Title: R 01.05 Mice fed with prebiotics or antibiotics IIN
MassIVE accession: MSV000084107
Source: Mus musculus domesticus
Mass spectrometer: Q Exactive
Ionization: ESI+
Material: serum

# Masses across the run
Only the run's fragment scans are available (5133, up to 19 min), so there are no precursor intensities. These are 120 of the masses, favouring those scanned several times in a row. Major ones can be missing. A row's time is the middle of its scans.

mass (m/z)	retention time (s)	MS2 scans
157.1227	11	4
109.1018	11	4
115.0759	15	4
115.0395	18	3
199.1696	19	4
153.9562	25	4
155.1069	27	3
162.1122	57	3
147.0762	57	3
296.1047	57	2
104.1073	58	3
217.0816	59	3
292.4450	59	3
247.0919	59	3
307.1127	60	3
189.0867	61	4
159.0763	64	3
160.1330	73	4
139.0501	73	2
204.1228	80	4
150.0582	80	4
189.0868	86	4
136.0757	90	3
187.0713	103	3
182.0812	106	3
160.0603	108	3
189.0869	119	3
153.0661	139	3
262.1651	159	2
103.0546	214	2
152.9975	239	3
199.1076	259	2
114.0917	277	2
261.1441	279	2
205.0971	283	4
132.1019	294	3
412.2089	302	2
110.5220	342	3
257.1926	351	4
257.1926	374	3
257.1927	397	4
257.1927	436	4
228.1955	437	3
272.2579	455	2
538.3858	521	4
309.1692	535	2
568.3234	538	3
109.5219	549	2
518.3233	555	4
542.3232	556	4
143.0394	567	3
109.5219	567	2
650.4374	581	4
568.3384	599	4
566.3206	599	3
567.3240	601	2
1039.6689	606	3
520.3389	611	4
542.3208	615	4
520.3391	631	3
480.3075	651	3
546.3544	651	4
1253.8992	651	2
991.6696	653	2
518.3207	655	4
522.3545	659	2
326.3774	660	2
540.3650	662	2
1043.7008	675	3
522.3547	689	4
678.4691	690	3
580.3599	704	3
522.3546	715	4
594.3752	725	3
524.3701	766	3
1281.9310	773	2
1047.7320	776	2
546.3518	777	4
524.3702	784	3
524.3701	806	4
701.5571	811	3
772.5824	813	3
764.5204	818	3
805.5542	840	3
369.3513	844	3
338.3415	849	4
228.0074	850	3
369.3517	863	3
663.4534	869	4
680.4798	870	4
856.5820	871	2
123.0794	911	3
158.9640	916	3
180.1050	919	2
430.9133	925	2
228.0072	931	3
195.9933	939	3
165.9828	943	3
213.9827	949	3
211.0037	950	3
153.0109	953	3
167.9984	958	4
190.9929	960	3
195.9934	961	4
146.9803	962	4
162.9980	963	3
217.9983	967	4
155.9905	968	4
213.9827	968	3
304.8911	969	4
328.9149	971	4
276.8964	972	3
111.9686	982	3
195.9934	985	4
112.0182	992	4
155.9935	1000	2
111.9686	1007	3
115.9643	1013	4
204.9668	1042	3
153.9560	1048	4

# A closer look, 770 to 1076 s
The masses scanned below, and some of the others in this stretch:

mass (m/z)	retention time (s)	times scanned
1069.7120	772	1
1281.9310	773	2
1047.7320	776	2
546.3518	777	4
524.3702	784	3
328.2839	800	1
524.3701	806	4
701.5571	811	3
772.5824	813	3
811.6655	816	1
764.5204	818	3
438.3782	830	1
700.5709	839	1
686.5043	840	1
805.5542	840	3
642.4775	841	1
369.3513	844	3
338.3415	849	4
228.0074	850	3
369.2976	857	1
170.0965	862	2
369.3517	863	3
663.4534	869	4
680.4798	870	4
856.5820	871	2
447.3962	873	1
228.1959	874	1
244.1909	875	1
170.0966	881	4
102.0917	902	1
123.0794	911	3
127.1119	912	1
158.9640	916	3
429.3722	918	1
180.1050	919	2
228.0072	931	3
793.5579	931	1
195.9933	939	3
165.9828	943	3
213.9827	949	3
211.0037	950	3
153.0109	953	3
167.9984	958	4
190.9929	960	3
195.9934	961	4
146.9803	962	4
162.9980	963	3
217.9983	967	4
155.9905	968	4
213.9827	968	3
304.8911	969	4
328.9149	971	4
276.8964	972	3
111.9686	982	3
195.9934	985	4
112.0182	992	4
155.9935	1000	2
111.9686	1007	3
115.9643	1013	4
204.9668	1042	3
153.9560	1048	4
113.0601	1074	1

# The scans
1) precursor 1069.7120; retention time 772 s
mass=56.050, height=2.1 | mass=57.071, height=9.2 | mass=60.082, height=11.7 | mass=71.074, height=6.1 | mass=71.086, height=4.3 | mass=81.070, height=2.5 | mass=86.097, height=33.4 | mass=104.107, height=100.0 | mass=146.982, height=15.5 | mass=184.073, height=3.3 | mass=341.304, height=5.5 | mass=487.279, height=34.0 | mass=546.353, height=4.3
Composition C52H108N2NaO14P2+; not identified further.
Peaks:
341.304: C21H41O3+
146.982: C2H5NaO4P+
104.107: C5H14NO+
86.097: C5H12N+
71.086: C5H11+
60.082: C3H10N+
57.071: C4H9+

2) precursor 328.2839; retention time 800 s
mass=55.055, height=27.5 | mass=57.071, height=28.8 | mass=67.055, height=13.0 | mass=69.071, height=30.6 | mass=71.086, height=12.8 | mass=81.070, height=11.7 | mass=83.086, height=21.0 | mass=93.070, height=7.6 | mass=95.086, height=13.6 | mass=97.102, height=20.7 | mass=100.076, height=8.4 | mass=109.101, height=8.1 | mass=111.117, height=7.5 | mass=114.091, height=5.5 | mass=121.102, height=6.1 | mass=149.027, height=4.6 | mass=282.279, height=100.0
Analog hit: *NCC(=O)O with * = one 18:1 alkyl chain | [M+H]+ | delta +1.9793 | +O -CH2. 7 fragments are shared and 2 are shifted. That gives C19H37NO3 ([M+H]+). The formula is firmer than the structure.
Peaks:
282.279: C18H36NO+
111.117: C8H15+
100.076: C5H10NO+
97.102: C7H13+
83.086: C6H11+
71.086: C5H11+
69.071: C5H9+
57.071: C4H9+
55.055: C4H7+

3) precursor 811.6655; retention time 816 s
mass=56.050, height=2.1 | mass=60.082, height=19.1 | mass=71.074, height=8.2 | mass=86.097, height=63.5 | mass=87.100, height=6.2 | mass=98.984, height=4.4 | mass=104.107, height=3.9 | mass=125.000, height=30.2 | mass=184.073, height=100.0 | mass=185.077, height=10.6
Lipid: SM 42:3;O2 (C47H91N2O6P, [M+H]+).
Peaks:
184.073: C5H15NO4P+
125.000: C2H6O4P+
98.984: H4O4P+
86.097: C5H12N+
60.082: C3H10N+

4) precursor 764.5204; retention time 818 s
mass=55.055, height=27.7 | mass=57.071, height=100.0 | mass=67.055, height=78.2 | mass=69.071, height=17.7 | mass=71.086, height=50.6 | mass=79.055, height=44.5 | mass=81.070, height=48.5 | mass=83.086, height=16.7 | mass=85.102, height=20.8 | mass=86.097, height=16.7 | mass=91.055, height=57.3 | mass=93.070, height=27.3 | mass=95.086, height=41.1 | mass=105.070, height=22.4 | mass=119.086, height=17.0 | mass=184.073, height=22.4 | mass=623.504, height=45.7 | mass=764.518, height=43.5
Composition C43H75NO8P+; not identified further.
Peaks:
764.518: C43H75NO8P+ (precursor)
184.073: C5H15NO4P+
119.086: C9H11+
105.070: C8H9+
95.086: C7H11+
93.070: C7H9+
91.055: C7H7+
86.097: C5H12N+
85.102: C6H13+
83.086: C6H11+
81.070: C6H9+
79.055: C6H7+
71.086: C5H11+
69.071: C5H9+
67.055: C5H7+
57.071: C4H9+
55.055: C4H7+

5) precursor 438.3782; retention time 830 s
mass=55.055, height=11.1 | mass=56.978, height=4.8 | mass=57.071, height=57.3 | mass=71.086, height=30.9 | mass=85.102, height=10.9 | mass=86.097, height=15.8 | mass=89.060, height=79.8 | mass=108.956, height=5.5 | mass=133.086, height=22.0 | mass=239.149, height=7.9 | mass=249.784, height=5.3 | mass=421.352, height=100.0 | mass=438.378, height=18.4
Ion C23H52NO6+, likely [M+NH4]+ of C23H48O6; structure open.
Peaks:
438.378: C23H52NO6+ (precursor)
421.352: C23H49O6+
239.149: C10H23O6+
85.102: C6H13+
71.086: C5H11+
57.071: C4H9+
55.055: C4H7+

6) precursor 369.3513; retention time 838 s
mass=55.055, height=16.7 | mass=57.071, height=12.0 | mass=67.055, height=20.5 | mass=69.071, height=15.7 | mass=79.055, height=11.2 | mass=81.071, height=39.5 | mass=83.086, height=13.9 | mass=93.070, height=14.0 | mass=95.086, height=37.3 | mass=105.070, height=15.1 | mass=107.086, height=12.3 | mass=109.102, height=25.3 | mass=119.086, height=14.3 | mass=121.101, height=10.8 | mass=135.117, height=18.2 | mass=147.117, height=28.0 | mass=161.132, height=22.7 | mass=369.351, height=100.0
Composition C27H45+; not identified further. Likely class: Steroids and steroid derivatives.
Peaks:
369.351: C27H45+ (precursor)
161.132: C12H17+
147.117: C11H15+
135.117: C10H15+
121.101: C9H13+
119.086: C9H11+
109.102: C8H13+
107.086: C8H11+
105.070: C8H9+
95.086: C7H11+
93.070: C7H9+
83.086: C6H11+
81.071: C6H9+
79.055: C6H7+
69.071: C5H9+
67.055: C5H7+
57.071: C4H9+
55.055: C4H7+

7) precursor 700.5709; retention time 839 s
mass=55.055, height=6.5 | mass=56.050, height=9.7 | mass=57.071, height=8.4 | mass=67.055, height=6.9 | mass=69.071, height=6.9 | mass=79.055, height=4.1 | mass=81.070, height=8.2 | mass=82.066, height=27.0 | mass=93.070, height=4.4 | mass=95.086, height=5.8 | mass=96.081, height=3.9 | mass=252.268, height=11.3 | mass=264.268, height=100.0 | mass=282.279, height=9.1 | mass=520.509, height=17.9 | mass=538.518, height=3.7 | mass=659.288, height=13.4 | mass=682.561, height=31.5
Lipid: HexCer 18:1;O2/16:0 (C40H77NO8, [M+H]+). Double-bond positions are not determined.
Peaks:
682.561: C40H76NO7+
520.509: C34H66NO2+
282.279: C18H36NO+
264.268: C18H34N+
252.268: C17H34N+
95.086: C7H11+
93.070: C7H9+
82.066: C5H8N+
81.070: C6H9+
79.055: C6H7+
69.071: C5H9+
67.055: C5H7+
57.071: C4H9+
56.050: C3H6N+
55.055: C4H7+

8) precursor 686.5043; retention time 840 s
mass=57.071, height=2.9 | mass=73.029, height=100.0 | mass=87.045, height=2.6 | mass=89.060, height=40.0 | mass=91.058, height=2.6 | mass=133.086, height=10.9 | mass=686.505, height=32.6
Ion C34H72NO12+, likely [M+NH4]+ of C34H68O12; structure open.
Peaks:
686.505: C34H72NO12+ (precursor)
133.086: C6H13O3+
89.060: C4H9O2+
73.029: C3H5O2+
Possible structures for C34H68O12 [M+NH4]+ (probability):
CCCCCCCCCCCCCOCCOCCOCCOCCOCCOCCOCCOCCOCCOCCC(=O)O, p=0.17
CCCCCCCCCCCCCOCCOCCOCCOCCOCCOCCOCCOCCOCCOCCOC=O (in silico), p=0.12
none of these, p=0.71

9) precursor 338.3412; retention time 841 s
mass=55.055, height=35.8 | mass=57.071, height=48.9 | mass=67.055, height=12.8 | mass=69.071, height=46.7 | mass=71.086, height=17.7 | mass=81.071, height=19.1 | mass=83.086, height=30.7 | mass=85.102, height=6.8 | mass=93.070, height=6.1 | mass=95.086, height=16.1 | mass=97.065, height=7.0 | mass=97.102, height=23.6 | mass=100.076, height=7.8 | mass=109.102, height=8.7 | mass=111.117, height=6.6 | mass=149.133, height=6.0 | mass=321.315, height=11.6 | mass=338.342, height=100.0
FA 22:1 amide, C22H43NO, [M+H]+ (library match).
Peaks:
338.342: C22H44NO+ (precursor)
321.315: C22H41O+
149.133: C11H17+
111.117: C8H15+
109.102: C8H13+
100.076: C5H10NO+
97.102: C7H13+
97.065: C6H9O+
95.086: C7H11+
93.070: C7H9+
85.102: C6H13+
83.086: C6H11+
81.071: C6H9+
71.086: C5H11+
69.071: C5H9+
67.055: C5H7+
57.071: C4H9+
55.055: C4H7+

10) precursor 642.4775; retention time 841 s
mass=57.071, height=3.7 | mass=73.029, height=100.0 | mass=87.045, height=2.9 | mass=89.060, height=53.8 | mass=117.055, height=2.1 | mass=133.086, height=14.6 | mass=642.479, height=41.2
Ion C32H68NO11+, likely [M+NH4]+ of C32H64O11; structure open.
Peaks:
642.479: C32H68NO11+ (precursor)
133.086: C6H13O3+
89.060: C4H9O2+
73.029: C3H5O2+
Possible structures for C32H64O11 [M+NH4]+ (probability):
CCCCCCCCCCCCCOCCOCCOCCOCCOCCOCCOCCOCCOCCOC=O (in silico), p=0.05
CCCCCCCCCCCCCC(=O)OCCOCCOCCOCCOCCOCCOCCOCCOCCO, p=0.04
CCCCCCCCCCCCOCCOCCOCCOCCOCCOCCOCCOCCOCCOC(C)=O, p=0.04
none of these, p=0.87

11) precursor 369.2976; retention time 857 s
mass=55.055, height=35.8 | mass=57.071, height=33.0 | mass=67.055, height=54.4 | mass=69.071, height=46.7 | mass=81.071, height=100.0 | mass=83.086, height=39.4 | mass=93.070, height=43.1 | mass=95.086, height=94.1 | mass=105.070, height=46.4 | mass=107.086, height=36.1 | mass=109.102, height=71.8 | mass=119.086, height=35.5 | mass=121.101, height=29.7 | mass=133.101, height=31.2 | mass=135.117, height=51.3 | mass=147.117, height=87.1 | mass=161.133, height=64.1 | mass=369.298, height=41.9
Composition C22H41O4+; not identified further.
Peaks:
369.298: C22H41O4+ (precursor)
161.133: C12H17+
147.117: C11H15+
135.117: C10H15+
133.101: C10H13+
121.101: C9H13+
119.086: C9H11+
109.102: C8H13+
107.086: C8H11+
105.070: C8H9+
95.086: C7H11+
93.070: C7H9+
83.086: C6H11+
81.071: C6H9+
69.071: C5H9+
67.055: C5H7+
57.071: C4H9+
55.055: C4H7+

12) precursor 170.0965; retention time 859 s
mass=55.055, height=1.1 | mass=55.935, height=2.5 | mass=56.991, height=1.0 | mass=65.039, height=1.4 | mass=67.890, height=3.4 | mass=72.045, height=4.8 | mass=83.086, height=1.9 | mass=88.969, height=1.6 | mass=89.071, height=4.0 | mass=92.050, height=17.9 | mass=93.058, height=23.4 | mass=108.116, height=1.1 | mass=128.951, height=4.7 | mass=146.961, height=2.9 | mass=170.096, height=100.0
Composition C12H12N+; not identified further.
Peaks:
170.096: C12H12N+ (precursor)
93.058: C6H7N+•
92.050: C6H6N+
65.039: C5H5+
55.055: C4H7+

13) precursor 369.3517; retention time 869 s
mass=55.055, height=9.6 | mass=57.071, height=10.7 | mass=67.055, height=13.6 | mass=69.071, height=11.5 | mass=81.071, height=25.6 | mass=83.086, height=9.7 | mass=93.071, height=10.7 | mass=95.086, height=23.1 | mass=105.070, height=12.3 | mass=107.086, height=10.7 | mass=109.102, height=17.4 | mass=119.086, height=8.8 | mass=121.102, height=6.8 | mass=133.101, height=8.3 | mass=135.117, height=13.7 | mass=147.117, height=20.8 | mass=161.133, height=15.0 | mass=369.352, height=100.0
Composition C27H45+; not identified further. Likely class: Steroids and steroid derivatives.
Peaks:
369.352: C27H45+ (precursor)
161.133: C12H17+
147.117: C11H15+
135.117: C10H15+
133.101: C10H13+
121.102: C9H13+
119.086: C9H11+
109.102: C8H13+
107.086: C8H11+
105.070: C8H9+
95.086: C7H11+
93.071: C7H9+
83.086: C6H11+
81.071: C6H9+
69.071: C5H9+
67.055: C5H7+
57.071: C4H9+
55.055: C4H7+

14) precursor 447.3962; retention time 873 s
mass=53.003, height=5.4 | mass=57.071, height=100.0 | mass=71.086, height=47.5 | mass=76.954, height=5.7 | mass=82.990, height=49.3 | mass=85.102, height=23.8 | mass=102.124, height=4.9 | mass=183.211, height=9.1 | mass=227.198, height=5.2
Ion C26H56O3P+, likely [M+H]+ of C26H55O3P; structure open.
Peaks:
183.211: C13H27+
85.102: C6H13+
82.990: H4O3P+
71.086: C5H11+
57.071: C4H9+

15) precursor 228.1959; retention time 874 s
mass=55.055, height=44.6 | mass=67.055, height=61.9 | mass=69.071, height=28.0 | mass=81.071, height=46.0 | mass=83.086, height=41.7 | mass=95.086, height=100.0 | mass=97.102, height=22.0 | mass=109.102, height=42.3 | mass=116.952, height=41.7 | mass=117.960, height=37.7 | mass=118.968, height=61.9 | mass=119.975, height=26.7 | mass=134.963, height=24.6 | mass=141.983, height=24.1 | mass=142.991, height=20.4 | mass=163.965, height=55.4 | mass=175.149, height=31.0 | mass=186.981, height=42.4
Composition C13H26NO2+; not identified further.
Peaks:
175.149: C13H19+
109.102: C8H13+
97.102: C7H13+
95.086: C7H11+
83.086: C6H11+
81.071: C6H9+
69.071: C5H9+
67.055: C5H7+
55.055: C4H7+

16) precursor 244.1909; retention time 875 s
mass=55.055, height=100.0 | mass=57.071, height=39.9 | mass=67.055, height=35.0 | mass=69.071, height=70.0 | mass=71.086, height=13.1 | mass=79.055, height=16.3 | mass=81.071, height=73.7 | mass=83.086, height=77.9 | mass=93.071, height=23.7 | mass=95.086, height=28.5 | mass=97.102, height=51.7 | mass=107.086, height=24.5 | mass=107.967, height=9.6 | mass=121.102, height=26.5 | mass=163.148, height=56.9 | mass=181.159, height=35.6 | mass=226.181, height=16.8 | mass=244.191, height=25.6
Composition C13H26NO3+; not identified further.
Peaks:
244.191: C13H26NO3+ (precursor)
226.181: C13H24NO2+
181.159: C12H21O+
163.148: C12H19+
121.102: C9H13+
107.086: C8H11+
97.102: C7H13+
95.086: C7H11+
93.071: C7H9+
83.086: C6H11+
81.071: C6H9+
79.055: C6H7+
71.086: C5H11+
69.071: C5H9+
67.055: C5H7+
57.071: C4H9+
55.055: C4H7+

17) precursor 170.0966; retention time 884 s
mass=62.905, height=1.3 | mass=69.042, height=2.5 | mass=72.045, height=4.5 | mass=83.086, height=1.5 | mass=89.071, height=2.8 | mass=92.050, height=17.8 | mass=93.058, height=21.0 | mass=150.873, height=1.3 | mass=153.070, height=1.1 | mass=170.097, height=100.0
Composition C12H12N+; not identified further.
Peaks:
170.097: C12H12N+ (precursor)
153.070: C12H9+
93.058: C6H7N+•
92.050: C6H6N+

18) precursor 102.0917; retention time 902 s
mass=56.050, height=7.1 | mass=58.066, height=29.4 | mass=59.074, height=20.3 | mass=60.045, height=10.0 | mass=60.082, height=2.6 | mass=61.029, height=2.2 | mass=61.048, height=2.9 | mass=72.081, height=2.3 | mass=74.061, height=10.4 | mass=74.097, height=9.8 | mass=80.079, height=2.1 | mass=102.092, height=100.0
Composition C5H12NO+; not identified further. Likely class: Organonitrogen compounds.
Peaks:
102.092: C5H12NO+ (precursor)
74.097: C4H12N+
74.061: C3H8NO+
72.081: C4H10N+
60.082: C3H10N+
60.045: C2H6NO+
58.066: C3H8N+
56.050: C3H6N+

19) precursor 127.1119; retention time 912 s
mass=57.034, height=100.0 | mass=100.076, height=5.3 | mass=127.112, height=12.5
Composition C8H15O+; not identified further.
Peaks:
127.112: C8H15O+ (precursor)
57.034: C3H5O+

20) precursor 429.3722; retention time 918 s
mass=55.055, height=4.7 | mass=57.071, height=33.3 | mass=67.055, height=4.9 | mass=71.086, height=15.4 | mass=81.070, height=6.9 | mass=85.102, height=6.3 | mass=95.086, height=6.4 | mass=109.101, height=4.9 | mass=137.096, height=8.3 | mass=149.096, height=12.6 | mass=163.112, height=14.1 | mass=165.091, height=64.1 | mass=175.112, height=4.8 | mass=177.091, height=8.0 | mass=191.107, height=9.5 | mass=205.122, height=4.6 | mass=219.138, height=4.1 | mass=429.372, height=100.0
Best ion formula, uncertain: C29H49O2+.
Peaks:
429.372: C29H49O2+ (precursor)
219.138: C14H19O2+
205.122: C13H17O2+
191.107: C12H15O2+
177.091: C11H13O2+
175.112: C12H15O+
165.091: C10H13O2+
163.112: C11H15O+
149.096: C10H13O+
137.096: C9H13O+
109.101: C8H13+
95.086: C7H11+
85.102: C6H13+
81.070: C6H9+
71.086: C5H11+
67.055: C5H7+
57.071: C4H9+
55.055: C4H7+

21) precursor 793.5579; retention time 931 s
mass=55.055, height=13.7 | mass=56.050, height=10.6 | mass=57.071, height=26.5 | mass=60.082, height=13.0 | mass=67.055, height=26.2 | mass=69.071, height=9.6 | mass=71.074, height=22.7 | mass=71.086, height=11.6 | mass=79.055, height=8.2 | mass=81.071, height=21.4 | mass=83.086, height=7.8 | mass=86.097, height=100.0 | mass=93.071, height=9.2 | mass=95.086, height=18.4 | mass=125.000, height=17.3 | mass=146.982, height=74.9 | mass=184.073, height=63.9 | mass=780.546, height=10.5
Fragments with one fitting formula: 95.086 C7H11+, 93.071 C7H9+, 86.097 C5H12N+, 83.086 C6H11+, 81.071 C6H9+, 79.055 C6H7+, 71.086 C5H11+, 69.071 C5H9+, 67.055 C5H7+, 60.082 C3H10N+, 57.071 C4H9+, 56.050 C3H6N+, 55.055 C4H7+.

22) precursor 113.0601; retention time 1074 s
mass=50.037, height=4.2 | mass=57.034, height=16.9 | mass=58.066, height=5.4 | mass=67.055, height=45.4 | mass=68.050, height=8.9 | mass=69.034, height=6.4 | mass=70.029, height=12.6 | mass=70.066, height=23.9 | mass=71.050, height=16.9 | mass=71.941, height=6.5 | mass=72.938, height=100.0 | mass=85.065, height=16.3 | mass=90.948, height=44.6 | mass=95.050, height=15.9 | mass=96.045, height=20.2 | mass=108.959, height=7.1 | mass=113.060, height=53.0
Precursor loses H2O to 95.050, CO to 85.065, C2H2O to 71.050, CH2O2 to 67.055. Fragments with one fitting formula: 95.050 C6H7O+, 85.065 C5H9O+, 71.050 C4H7O+, 70.029 C3H4NO+, 69.034 C4H5O+, 68.050 C4H6N+, 67.055 C5H7+, 57.034 C3H5O+.

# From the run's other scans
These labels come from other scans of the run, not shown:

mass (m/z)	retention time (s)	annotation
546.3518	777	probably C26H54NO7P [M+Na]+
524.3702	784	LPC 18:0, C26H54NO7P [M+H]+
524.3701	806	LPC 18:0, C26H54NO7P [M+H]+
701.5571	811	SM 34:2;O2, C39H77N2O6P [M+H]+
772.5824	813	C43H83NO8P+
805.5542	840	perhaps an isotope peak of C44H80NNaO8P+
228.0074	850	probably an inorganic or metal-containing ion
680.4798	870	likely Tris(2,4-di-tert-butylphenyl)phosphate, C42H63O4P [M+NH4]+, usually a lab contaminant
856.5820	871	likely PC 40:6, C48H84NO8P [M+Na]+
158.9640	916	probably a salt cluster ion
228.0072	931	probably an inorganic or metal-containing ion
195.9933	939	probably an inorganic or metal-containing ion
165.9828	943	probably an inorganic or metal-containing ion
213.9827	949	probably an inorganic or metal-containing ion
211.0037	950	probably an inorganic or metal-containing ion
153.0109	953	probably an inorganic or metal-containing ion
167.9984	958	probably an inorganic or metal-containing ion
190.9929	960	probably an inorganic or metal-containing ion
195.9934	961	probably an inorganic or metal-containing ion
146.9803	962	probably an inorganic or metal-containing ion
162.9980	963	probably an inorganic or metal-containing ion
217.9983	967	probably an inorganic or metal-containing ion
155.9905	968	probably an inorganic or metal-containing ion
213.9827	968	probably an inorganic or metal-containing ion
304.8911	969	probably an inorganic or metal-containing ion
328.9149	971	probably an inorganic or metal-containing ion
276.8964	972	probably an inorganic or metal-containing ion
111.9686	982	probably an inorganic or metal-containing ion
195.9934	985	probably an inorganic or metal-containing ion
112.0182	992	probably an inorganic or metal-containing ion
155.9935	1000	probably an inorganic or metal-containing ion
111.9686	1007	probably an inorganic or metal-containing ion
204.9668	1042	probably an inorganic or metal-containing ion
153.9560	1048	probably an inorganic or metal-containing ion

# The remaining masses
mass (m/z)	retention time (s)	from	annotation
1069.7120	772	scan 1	C52H108N2NaO14P2+
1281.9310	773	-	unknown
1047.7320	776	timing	probably [2M+H]+ of the molecule that gives 546.3518 (C26H54NO7P)
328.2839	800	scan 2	probably C19H37NO3 [M+H]+
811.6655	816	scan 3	SM 42:3;O2, C47H91N2O6P [M+H]+
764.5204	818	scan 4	C43H75NO8P+
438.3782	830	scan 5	probably C23H48O6 [M+NH4]+
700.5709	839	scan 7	HexCer 18:1;O2/16:0, C40H77NO8 [M+H]+
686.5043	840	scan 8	probably C34H68O12 [M+NH4]+
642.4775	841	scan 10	probably C32H64O11 [M+NH4]+
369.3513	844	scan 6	C27H45+
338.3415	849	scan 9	putatively FA 22:1 amide, C22H43NO [M+H]+, usually a lab contaminant
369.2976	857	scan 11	C22H41O4+
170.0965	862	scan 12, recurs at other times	C12H12N+ (perhaps background, or a peak's tail)
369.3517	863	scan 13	C27H45+
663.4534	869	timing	probably [M+H]+ of the molecule that gives 680.4798 (likely Tris(2,4-di-tert-butylphenyl)phosphate), usually a lab contaminant
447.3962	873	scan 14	probably C26H55O3P [M+H]+
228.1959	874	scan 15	C13H26NO2+
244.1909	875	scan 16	C13H26NO3+
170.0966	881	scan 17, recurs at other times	C12H12N+ (perhaps background, or a peak's tail)
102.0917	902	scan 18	C5H12NO+
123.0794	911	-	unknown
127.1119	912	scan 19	C8H15O+
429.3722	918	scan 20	tentatively C29H49O2+
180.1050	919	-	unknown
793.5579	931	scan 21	unknown
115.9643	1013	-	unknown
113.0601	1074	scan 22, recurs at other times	unknown (perhaps background, or a peak's tail)

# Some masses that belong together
- At 777 s, 2 masses probably come from one molecule, C26H54NO7P: 546.3518 [M+Na]+ and 1047.7320 [2M+H]+.
- At 870 s, 2 masses probably come from one molecule, likely Tris(2,4-di-tert-butylphenyl)phosphate (C42H63O4P), usually a lab contaminant: 680.4798 [M+NH4]+ and 663.4534 [M+H]+.